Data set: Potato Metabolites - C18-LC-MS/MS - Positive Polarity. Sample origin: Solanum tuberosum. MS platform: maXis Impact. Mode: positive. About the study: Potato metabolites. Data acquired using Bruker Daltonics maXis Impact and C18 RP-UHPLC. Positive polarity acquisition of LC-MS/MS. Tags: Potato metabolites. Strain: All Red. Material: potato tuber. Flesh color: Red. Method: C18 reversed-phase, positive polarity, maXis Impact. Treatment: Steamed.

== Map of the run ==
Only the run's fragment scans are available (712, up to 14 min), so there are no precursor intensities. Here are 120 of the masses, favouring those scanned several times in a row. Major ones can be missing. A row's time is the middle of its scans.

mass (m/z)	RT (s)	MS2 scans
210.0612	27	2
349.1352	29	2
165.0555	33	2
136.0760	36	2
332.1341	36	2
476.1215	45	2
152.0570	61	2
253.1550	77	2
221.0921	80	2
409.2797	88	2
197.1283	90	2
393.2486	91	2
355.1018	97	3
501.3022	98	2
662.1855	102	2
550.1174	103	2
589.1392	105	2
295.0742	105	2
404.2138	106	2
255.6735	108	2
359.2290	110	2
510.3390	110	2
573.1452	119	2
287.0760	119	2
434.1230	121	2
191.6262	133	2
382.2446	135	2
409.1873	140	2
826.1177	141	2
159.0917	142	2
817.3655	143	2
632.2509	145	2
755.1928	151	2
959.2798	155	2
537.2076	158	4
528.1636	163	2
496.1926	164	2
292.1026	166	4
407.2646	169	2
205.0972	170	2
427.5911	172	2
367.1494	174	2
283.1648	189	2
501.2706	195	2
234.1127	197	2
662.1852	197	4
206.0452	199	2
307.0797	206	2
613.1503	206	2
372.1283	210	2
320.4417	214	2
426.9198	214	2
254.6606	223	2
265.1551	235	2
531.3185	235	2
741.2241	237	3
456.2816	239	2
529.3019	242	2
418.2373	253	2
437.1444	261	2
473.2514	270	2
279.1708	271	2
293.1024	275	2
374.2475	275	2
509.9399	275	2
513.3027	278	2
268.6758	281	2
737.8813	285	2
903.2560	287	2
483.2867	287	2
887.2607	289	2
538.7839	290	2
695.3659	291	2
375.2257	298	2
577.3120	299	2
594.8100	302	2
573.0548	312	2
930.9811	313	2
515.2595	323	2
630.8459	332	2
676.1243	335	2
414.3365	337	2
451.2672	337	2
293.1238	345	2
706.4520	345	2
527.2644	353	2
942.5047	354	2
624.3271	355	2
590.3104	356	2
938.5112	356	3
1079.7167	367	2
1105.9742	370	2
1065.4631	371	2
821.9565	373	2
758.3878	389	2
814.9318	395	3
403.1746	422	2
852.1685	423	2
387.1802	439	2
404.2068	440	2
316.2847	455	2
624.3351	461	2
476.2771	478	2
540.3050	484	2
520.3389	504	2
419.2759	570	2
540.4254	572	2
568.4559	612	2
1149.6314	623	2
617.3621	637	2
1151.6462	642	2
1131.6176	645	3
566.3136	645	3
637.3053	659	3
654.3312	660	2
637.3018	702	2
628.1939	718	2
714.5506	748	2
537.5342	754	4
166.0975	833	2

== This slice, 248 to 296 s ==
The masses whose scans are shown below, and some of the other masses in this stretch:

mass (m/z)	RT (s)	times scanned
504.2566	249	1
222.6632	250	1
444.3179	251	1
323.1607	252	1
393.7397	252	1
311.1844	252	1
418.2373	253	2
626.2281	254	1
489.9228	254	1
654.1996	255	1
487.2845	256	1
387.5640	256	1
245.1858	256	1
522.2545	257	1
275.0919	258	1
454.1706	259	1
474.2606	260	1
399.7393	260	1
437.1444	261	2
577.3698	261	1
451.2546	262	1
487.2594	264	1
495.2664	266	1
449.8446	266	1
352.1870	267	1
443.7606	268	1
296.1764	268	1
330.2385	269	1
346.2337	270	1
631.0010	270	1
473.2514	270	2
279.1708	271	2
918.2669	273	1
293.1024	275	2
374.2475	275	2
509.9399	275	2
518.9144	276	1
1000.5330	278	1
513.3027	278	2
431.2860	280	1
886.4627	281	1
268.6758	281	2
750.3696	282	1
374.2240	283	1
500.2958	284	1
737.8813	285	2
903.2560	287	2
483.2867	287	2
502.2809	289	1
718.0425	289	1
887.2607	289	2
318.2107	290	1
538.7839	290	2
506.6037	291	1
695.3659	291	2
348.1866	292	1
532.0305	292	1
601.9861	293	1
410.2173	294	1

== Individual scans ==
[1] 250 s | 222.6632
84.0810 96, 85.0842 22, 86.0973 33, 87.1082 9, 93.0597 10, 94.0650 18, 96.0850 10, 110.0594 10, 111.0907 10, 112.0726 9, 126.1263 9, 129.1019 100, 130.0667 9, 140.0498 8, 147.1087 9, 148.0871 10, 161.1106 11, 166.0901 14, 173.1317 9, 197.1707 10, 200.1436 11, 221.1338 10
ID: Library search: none. No confident formula.

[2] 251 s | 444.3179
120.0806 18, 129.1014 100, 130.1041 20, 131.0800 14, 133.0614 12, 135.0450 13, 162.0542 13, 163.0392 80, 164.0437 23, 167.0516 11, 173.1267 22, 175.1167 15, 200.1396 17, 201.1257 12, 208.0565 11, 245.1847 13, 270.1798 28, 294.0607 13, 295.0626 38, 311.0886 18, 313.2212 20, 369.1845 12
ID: Likely formula C21H41N5O5 ([M+H]+, ion C21H42N5O5+). A better scan would help confirm this.
Peaks: 133.0614 = C4H9N2O3+; 135.0450 = C8H7O2+; 162.0542 = C9H8NO2+; 163.0392 = C9H7O3+; 200.1396 = C9H18N3O2+; 245.1847 = C12H25N2O3+; 270.1798 = C13H24N3O3+; 313.2212 = C15H29N4O3+

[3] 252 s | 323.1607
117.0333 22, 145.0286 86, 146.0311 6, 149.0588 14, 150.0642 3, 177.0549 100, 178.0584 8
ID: Likely formula C16H22N2O5 ([M+H]+, ion C16H23N2O5+).
Peaks: 117.0333 = C8H5O+; 145.0286 = C9H5O2+; 149.0588 = C9H9O2+; 177.0549 = C10H9O3+
Possible structures for C16H22N2O5 [M+H]+ (probability): Feruloyl lysine, COc1cc(C=CC(=O)NCCCCC(N)C(=O)O)ccc1O (in silico) (12%); COc1cc(C=CC(=O)NC(CCCCN)C(=O)O)ccc1O (in silico) (3%); none of these (85%)

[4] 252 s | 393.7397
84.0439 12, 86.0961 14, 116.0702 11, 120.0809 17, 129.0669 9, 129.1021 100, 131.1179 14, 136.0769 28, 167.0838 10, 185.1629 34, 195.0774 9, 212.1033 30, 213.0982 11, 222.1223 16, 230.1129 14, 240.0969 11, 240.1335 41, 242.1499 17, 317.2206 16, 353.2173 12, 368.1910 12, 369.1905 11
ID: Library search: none. No confident formula. Low-mass fragments fit 116.0702 C5H10NO2+, 86.0961 C5H12N+, 84.0439 C4H6NO+.

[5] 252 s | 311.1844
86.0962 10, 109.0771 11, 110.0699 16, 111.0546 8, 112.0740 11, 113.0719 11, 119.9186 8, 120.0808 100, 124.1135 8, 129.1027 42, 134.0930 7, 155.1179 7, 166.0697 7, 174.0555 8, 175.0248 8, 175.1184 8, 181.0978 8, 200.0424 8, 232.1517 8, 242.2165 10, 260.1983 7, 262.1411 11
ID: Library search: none. Formula candidates: C13H23N6O3+, score 0.41. Low-mass fragments fit 113.0719 C5H9N2O+, 109.0771 C6H9N2+, 86.0962 C5H12N+.

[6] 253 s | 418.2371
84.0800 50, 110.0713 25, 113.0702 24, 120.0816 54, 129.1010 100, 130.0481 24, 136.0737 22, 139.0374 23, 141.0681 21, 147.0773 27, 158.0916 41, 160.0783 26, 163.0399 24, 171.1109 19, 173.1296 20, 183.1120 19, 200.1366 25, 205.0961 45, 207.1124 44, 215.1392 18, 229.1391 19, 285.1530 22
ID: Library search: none. No confident formula. Low-mass fragments fit 84.0800 C5H10N+.

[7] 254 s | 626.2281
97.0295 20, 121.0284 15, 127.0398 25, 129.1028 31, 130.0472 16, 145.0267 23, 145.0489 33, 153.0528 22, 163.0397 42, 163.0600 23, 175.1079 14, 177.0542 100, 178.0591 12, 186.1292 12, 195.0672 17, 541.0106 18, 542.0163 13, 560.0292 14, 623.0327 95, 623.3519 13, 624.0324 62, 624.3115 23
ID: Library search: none. No confident formula. Low-mass fragments fit 97.0295 C5H5O2+.

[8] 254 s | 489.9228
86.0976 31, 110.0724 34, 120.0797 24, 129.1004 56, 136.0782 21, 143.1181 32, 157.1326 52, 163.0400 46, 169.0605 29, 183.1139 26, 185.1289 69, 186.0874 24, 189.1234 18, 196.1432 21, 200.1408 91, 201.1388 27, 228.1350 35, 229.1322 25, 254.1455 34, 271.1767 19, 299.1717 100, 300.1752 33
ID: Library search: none. No confident formula. Low-mass fragments fit 86.0976 C5H12N+.

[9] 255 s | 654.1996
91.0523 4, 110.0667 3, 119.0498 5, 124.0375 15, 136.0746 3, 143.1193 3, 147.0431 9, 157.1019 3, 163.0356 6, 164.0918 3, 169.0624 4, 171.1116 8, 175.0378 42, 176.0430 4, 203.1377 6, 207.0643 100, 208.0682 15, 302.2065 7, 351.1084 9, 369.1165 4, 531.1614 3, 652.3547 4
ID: Tentative composition C29H36NO16+.
Peaks: 119.0498 = C8H7O+; 147.0431 = C9H7O2+; 175.0378 = C10H7O3+; 207.0643 = C11H11O4+; 351.1084 = C17H19O8+

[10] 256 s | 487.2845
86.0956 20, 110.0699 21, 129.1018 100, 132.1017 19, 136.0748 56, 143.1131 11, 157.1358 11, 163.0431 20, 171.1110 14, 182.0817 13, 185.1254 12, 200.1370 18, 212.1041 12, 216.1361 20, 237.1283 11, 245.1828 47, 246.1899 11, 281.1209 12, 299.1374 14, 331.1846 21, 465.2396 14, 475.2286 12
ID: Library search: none. No confident formula. Low-mass fragments fit 86.0956 C5H12N+.

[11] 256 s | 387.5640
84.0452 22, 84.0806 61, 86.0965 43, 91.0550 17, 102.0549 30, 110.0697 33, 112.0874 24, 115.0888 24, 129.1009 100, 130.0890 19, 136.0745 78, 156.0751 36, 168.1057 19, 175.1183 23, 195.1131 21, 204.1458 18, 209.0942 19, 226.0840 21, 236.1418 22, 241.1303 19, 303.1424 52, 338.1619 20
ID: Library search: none. No confident formula. Low-mass fragments fit 102.0549 C4H8NO2+, 91.0550 C7H7+, 86.0965 C5H12N+, 84.0806 C5H10N+, 84.0452 C4H6NO+.

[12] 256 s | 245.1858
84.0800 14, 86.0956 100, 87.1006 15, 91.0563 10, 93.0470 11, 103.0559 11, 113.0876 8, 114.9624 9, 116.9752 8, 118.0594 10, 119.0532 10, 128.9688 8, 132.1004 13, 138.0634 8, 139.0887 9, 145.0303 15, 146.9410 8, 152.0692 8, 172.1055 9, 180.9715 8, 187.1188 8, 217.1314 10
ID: The ion is C12H25N2O3+.
Peaks: 84.0800 = C5H10N+; 86.0956 = C5H12N+
Possible structures for C12H24N2O3 [M+H]+ (probability): Leucylleucine, CC(C)CC(N)C(=O)NC(CC(C)C)C(=O)O (10%); H-Leu-Ile-OH, CCC(C)C(NC(=O)C(N)CC(C)C)C(=O)O (7%); none of these (83%)

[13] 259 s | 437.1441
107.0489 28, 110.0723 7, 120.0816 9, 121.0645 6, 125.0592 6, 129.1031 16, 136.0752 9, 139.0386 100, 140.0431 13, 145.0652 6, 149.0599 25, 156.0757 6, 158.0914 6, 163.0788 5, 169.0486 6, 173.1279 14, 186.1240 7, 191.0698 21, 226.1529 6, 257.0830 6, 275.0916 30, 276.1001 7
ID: C21H24O10, [M+H]+: OCC1OC(Oc2cc(O)c3c(c2)OC(c2ccc(O)cc2)C(O)C3)C(O)C(O)C1O or an isomer (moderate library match).
Peaks: 107.0489 = C7H7O+; 121.0645 = C8H9O+; 139.0386 = C7H7O3+; 145.0652 = C10H9O+; 149.0599 = C9H9O2+; 169.0486 = C8H9O4+; 191.0698 = C11H11O3+; 275.0916 = C15H15O5+

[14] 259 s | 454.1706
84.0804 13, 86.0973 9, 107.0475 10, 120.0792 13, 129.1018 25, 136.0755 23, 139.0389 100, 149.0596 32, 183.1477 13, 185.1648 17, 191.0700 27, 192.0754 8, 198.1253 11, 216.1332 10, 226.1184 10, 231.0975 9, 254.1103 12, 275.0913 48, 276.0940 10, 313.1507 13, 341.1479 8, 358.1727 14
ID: Elutes with scan 13, and the two masses fit one molecule, C21H24O10, as [M+H]+ there and [M+NH4]+ here. So this ion is probably C21H28NO10+.
Peaks: 139.0389 = C7H7O3+; 149.0596 = C9H9O2+; 191.0700 = C11H11O3+; 226.1184 = C12H18O4+•; 254.1103 = C20H14+•; 275.0913 = C15H15O5+

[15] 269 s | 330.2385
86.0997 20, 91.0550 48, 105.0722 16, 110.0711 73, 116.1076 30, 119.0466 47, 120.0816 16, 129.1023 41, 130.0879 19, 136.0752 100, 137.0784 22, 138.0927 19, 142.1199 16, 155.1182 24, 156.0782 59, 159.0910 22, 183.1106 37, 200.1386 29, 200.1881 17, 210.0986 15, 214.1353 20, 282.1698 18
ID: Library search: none. Formula candidates: C16H32N3O4+, score 0.22. Low-mass fragments fit 116.1076 C6H14NO+, 91.0550 C7H7+.

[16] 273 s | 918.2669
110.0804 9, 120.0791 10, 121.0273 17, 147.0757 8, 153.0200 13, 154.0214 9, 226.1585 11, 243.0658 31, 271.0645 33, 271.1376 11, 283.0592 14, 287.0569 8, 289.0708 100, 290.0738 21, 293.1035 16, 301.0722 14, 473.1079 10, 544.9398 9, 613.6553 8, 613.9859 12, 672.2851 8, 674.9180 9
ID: Tentative composition C42H48NO22+.
Peaks: 121.0273 = C7H5O2+; 226.1585 = C16H20N+; 243.0658 = C14H11O4+; 271.0645 = C8H15O10+; 271.1376 = C10H23O8+; 283.0592 = C16H11O5+; 289.0708 = C15H13O6+; 293.1035 = C15H17O6+; 301.0722 = C16H13O6+; 473.1079 = C23H21O11+; 613.9859 = C21H12NO21+

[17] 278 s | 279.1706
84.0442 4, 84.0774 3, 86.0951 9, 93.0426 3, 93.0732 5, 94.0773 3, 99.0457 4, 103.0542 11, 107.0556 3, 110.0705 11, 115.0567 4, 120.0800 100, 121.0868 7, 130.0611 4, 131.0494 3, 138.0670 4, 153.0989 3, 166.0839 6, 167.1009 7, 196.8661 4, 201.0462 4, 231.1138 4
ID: Likely formula C15H22N2O3 ([M+H]+, ion C15H23N2O3+).
Peaks: 86.0951 = C5H12N+; 103.0542 = C8H7+; 121.0868 = C5H13O3+; 231.1138 = C13H15N2O2+
Possible structures for C15H22N2O3 [M+H]+ (probability): H-Phe-Leu-OH, CC(C)CC(NC(=O)C(N)Cc1ccccc1)C(=O)O (21%); H-Leu-Phe-OH, CC(C)CC(N)C(=O)NC(Cc1ccccc1)C(=O)O (4%); none of these (75%)

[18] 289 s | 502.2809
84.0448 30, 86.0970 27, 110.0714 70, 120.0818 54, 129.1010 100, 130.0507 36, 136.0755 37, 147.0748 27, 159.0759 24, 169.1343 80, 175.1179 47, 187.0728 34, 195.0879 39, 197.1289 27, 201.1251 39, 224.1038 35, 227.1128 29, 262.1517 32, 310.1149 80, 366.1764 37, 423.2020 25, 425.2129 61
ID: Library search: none. No confident formula. Low-mass fragments fit 169.1343 C9H17N2O+, 159.0759 C6H11N2O3+, 86.0970 C5H12N+, 84.0448 C4H6NO+.

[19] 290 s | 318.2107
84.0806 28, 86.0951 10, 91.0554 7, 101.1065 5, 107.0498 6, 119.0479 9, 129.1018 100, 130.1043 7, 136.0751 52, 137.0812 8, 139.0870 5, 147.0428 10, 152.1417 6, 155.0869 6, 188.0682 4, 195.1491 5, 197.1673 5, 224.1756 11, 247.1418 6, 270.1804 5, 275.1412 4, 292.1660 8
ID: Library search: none. No confident formula. Low-mass fragments fit 107.0498 C7H7O+, 91.0554 C7H7+, 86.0951 C5H12N+, 84.0806 C5H10N+.

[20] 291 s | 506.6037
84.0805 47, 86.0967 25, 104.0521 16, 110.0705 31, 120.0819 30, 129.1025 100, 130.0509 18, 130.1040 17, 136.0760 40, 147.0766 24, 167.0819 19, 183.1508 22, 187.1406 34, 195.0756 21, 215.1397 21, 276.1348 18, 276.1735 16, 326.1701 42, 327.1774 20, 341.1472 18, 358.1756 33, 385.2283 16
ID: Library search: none. No confident formula. Low-mass fragments fit 86.0967 C5H12N+, 84.0805 C5H10N+.

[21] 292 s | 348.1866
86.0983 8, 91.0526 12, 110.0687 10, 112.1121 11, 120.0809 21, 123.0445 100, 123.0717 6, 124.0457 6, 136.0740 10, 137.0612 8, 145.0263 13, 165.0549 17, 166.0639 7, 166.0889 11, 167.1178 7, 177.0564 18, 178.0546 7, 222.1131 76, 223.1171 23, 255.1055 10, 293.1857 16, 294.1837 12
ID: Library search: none. No confident formula. Low-mass fragments fit 112.1121 C7H14N+.

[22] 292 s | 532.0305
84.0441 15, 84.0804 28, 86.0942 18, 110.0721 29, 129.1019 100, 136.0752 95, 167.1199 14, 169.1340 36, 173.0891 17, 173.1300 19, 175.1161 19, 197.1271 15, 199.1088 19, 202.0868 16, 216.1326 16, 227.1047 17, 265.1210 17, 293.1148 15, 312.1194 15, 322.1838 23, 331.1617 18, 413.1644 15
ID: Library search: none. No confident formula. Low-mass fragments fit 84.0804 C5H10N+, 84.0441 C4H6NO+.

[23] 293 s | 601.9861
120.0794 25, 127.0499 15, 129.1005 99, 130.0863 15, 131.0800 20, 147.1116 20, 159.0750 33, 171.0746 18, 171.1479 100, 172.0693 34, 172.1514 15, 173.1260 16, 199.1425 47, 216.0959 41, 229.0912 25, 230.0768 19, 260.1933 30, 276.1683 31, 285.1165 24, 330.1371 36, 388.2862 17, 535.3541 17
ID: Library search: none. No confident formula. Low-mass fragments fit 147.1116 C6H15N2O2+.

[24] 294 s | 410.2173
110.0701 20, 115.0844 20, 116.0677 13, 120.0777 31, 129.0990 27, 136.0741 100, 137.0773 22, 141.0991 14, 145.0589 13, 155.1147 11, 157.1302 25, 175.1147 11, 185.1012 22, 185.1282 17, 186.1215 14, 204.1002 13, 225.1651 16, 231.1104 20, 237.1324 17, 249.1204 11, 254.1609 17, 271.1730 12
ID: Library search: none. No confident formula.

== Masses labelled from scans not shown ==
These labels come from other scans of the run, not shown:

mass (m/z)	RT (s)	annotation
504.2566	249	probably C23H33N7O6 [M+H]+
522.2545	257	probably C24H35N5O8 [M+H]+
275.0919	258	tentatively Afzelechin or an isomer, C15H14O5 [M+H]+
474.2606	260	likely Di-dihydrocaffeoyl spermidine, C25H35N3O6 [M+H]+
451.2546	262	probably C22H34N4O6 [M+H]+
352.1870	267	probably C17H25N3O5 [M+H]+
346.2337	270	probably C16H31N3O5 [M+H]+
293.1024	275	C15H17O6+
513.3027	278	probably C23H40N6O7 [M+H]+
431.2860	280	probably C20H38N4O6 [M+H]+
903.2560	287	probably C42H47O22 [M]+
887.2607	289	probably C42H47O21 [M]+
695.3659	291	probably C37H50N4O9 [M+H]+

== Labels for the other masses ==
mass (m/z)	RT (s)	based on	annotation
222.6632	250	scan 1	unknown
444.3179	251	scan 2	probably C21H41N5O5 [M+H]+
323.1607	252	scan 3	probably C16H22N2O5 [M+H]+
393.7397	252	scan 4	unknown
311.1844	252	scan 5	unknown
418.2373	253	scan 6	unknown
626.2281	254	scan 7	unknown
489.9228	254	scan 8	unknown
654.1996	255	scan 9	tentatively C29H36NO16+
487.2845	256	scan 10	unknown
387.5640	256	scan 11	unknown
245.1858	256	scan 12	C12H25N2O3+
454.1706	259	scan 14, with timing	probably [M+NH4]+ of the molecule that gives 437.1444 (C21H24O10)
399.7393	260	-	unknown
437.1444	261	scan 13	tentatively OCC1OC(Oc2cc(O)c3c(c2)OC(c2ccc(O)cc2)C(O)C3)C(O)C(O)C1O or an isomer, C21H24O10 [M+H]+
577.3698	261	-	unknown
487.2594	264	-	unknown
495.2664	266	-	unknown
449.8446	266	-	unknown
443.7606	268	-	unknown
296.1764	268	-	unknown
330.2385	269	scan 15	unknown
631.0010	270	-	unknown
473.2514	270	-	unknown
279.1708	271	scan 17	probably C15H22N2O3 [M+H]+
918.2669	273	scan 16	tentatively C42H48NO22+
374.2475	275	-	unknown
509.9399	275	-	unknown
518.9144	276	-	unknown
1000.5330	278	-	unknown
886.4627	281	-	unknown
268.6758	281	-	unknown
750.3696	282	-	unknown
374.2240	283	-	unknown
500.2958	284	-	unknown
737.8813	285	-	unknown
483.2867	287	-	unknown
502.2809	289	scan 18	unknown
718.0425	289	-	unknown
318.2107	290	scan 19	unknown
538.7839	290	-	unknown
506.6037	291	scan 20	unknown
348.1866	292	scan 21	unknown
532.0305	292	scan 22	unknown
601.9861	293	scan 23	unknown
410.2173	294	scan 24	unknown

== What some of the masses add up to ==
- At 261 s, 2 masses probably come from one molecule, tentatively OCC1OC(Oc2cc(O)c3c(c2)OC(c2ccc(O)cc2)C(O)C3)C(O)C(O)C1O or an isomer (C21H24O10): 437.1444 [M+H]+ and 454.1706 [M+NH4]+.